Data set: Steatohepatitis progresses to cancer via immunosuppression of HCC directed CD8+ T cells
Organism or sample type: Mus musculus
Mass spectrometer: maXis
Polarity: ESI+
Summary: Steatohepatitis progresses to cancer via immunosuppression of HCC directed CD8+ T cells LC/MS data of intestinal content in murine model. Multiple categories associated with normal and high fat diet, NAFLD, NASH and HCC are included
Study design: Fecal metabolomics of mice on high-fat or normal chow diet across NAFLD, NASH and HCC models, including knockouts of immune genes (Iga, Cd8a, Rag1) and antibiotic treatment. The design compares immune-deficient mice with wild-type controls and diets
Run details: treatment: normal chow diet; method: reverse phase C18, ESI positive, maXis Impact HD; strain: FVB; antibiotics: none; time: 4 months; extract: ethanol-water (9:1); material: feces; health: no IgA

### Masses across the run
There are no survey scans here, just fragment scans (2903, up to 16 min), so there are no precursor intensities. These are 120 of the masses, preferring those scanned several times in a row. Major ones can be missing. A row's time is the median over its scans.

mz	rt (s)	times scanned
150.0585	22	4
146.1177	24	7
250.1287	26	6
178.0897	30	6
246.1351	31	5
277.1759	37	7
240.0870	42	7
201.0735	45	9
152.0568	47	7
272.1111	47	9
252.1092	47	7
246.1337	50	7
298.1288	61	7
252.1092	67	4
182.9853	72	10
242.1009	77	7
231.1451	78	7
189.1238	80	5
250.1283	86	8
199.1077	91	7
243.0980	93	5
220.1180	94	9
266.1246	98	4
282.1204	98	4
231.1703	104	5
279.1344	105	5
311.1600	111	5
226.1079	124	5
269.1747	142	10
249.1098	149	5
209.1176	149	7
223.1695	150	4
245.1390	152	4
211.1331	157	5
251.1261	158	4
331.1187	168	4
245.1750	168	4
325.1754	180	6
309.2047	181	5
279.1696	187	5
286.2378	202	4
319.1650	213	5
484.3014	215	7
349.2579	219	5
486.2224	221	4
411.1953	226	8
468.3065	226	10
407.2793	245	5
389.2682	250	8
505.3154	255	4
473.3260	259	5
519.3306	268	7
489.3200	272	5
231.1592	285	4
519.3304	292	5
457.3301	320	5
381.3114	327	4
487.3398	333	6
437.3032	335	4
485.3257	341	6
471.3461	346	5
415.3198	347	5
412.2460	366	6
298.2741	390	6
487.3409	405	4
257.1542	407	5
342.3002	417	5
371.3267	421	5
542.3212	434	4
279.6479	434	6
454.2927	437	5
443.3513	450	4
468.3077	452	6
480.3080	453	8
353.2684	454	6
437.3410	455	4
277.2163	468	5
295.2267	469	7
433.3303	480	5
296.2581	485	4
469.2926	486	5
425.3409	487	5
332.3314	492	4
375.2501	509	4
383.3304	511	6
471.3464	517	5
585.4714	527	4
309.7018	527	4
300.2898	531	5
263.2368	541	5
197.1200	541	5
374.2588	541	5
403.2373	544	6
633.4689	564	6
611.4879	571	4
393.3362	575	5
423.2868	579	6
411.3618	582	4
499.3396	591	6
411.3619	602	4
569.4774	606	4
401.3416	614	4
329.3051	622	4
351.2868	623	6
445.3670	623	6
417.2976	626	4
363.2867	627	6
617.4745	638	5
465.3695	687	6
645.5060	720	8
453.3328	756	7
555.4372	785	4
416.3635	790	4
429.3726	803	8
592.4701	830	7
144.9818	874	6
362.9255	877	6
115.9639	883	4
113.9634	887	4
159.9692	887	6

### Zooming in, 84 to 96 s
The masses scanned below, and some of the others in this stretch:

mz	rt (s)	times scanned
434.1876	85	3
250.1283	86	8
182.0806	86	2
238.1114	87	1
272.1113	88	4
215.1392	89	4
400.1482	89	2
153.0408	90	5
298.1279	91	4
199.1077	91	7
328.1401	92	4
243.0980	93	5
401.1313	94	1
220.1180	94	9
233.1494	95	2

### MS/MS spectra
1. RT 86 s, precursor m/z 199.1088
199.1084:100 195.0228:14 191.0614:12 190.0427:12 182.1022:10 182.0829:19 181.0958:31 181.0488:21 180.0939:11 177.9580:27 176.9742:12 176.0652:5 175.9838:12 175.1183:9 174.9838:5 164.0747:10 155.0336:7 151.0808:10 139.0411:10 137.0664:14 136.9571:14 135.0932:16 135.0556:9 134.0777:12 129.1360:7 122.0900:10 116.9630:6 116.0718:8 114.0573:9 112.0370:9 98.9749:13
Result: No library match. Formula: undetermined. Neutral losses: NH3 to 182.0829, CH2O2 + H2O to 135.0932.

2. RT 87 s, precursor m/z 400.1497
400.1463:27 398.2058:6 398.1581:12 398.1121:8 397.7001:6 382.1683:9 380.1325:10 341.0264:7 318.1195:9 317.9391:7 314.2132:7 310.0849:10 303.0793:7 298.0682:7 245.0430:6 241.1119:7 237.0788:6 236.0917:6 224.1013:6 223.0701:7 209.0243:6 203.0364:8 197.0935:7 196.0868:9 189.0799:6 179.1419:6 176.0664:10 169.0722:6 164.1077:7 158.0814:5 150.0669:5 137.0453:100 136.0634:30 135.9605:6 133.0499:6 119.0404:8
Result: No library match. Formula: undetermined. Small ions: 169.0722 C6H9N4O2+, 158.0814 C7H12NO3+, 137.0453 C5H5N4O+, 133.0499 C5H9O4+.

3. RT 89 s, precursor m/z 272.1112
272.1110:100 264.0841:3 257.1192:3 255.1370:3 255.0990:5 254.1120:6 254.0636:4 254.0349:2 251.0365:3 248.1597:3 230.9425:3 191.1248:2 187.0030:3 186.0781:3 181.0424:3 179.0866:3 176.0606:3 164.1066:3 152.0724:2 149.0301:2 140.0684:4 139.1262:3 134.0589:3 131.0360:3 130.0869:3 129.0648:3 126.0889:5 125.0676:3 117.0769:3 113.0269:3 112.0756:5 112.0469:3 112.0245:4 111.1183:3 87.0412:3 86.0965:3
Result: Best ion formula, uncertain: C10H19NNaO6+. Another ion of the same compound would help confirm this.

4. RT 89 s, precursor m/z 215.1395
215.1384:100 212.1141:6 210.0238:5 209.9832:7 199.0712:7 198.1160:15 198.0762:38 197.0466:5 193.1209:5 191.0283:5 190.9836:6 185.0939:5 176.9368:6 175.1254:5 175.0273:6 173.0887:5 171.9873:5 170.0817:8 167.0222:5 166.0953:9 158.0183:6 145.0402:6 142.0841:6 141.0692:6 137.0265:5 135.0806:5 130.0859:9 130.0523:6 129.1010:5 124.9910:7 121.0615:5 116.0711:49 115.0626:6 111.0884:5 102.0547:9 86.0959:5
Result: Ion formula C10H19N2O3+; adduct and structure open. This scan alone may not settle the call.

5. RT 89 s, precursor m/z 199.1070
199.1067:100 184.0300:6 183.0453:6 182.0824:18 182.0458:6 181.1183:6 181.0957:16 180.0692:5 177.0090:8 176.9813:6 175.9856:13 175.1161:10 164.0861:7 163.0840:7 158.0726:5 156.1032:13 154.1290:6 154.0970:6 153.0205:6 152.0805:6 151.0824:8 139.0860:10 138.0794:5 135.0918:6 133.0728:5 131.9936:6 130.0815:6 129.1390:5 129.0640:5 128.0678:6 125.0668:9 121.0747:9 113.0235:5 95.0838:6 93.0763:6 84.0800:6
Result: Best ion formula, uncertain: C9H15N2O3+. This scan alone may not settle the call.

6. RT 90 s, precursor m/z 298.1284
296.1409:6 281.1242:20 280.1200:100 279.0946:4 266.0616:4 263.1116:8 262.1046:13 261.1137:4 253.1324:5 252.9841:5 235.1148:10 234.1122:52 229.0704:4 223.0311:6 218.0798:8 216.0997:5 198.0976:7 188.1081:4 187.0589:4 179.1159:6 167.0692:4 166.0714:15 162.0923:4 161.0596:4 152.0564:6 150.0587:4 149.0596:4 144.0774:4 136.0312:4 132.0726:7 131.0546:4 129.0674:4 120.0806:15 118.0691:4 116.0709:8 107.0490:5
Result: Best ion formula, uncertain: C14H20NO6+.

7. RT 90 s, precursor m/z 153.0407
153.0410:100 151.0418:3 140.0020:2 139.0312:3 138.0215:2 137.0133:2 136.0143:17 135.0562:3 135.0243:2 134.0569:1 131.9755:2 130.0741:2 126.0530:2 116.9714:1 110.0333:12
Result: Ion C5H5N4O2+, likely [M+H]+ of C5H4N4O2; structure open.

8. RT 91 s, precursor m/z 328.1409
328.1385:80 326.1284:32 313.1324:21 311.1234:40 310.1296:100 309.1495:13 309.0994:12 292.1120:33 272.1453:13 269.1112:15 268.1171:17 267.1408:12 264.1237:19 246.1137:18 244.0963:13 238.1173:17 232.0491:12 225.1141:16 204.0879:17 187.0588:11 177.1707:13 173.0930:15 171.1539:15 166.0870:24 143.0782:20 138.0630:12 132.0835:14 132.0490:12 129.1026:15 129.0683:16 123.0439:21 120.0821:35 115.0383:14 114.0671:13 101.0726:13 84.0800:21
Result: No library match. Formula: undetermined. Neutral losses: H2O to 310.1296, C6H10O5 to 166.0870. Small ions: 129.1026 C6H13N2O+, 123.0439 C7H7O2+.

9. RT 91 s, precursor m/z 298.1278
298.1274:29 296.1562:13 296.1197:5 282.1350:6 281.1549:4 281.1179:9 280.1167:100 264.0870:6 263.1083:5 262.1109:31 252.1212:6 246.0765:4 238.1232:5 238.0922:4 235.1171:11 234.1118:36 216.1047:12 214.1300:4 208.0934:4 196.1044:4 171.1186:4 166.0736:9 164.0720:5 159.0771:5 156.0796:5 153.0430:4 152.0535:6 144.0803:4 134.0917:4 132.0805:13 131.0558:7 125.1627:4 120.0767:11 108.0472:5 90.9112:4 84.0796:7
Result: Ion formula C14H20NO6+; adduct and structure open. This scan alone may not settle the call.

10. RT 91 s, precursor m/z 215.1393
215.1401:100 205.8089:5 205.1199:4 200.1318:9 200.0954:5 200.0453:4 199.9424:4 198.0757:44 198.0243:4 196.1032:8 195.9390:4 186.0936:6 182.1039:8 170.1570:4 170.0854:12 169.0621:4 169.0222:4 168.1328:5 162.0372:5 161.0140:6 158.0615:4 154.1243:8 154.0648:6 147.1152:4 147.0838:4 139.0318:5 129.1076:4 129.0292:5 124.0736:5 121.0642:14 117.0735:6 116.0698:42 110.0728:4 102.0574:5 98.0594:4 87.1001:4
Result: Ion formula C10H19N2O3+; adduct and structure open. This scan alone may not settle the call.

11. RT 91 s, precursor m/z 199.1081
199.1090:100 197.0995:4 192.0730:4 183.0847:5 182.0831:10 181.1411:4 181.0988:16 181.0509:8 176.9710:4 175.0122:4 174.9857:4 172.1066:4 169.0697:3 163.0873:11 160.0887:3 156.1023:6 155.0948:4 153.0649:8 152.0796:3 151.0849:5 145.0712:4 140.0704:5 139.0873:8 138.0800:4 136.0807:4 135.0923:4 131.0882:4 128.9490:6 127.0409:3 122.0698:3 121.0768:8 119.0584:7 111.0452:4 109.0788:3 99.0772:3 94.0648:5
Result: Best ion formula, uncertain: C9H15N2O3+.

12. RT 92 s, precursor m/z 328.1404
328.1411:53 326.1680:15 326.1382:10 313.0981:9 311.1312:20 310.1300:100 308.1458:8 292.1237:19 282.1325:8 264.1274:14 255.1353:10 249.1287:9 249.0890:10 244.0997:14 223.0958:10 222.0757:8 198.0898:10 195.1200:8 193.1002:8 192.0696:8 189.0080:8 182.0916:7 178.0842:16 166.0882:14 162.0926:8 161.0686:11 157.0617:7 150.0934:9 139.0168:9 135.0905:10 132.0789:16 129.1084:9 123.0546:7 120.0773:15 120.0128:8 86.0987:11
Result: Best ion formula, uncertain: C16H18N5O3+. Estimated probability 0.62.
Assigned peaks:
328.1411: C16H18N5O3+ precursor
310.1300: C16H16N5O2+ loss of H2O
223.0958: C10H13N3O3+•
182.0916: C8H12N3O2+
178.0842: C8H10N4O+•
161.0686: C7H7N5+•
157.0617: C6H9N2O3+
123.0546: C6H7N2O+
120.0773: C3H10N3O2+

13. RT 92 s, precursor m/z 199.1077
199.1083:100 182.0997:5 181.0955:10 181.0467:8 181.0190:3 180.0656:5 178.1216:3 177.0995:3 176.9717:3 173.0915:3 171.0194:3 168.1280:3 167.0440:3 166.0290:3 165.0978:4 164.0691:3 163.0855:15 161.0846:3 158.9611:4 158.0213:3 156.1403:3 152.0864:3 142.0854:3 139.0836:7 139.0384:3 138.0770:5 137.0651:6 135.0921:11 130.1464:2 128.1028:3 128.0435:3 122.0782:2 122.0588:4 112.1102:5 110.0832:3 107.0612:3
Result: Best ion formula, uncertain: C9H15N2O3+.

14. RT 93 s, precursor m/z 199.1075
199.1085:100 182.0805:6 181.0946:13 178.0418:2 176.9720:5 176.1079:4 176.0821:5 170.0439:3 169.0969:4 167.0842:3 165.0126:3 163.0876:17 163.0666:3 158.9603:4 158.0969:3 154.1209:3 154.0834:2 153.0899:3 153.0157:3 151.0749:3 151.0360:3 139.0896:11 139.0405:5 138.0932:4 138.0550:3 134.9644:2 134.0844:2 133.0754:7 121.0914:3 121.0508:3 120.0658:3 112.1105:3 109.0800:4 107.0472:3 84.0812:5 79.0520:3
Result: Best ion formula, uncertain: C9H15N2O3+.

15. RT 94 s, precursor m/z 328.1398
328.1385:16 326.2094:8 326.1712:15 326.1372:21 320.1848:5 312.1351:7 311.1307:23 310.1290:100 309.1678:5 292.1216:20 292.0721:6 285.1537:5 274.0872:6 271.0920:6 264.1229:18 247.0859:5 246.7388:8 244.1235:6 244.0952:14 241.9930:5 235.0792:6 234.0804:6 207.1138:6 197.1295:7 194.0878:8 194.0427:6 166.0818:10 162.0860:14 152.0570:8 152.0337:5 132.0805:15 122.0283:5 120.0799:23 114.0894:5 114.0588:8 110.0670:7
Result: Best ion formula, uncertain: C15H22NO7+. Estimated probability 0.54.
Assigned peaks:
328.1385: C15H22NO7+ precursor
310.1290: C15H20NO6+ loss of H2O
264.1229: C14H18NO4+ loss of CH2O2 + H2O
152.0337: C7H6NO3+
132.0805: C9H10N+
120.0799: C8H10N+

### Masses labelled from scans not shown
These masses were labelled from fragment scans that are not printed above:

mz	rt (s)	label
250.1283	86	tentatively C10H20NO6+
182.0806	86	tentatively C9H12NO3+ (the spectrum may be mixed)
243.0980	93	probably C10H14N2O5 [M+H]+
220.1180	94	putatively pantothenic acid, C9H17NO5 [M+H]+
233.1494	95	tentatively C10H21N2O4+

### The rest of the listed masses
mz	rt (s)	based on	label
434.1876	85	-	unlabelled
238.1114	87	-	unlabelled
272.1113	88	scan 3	tentatively C10H19NNaO6+
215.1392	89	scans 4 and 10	probably C10H19N2O3+
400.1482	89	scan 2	unlabelled
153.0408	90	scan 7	probably C5H4N4O2 [M+H]+
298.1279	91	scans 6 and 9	tentatively C14H20NO6+
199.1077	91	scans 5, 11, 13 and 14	tentatively C9H15N2O3+
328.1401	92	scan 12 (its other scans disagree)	tentatively C16H18N5O3+
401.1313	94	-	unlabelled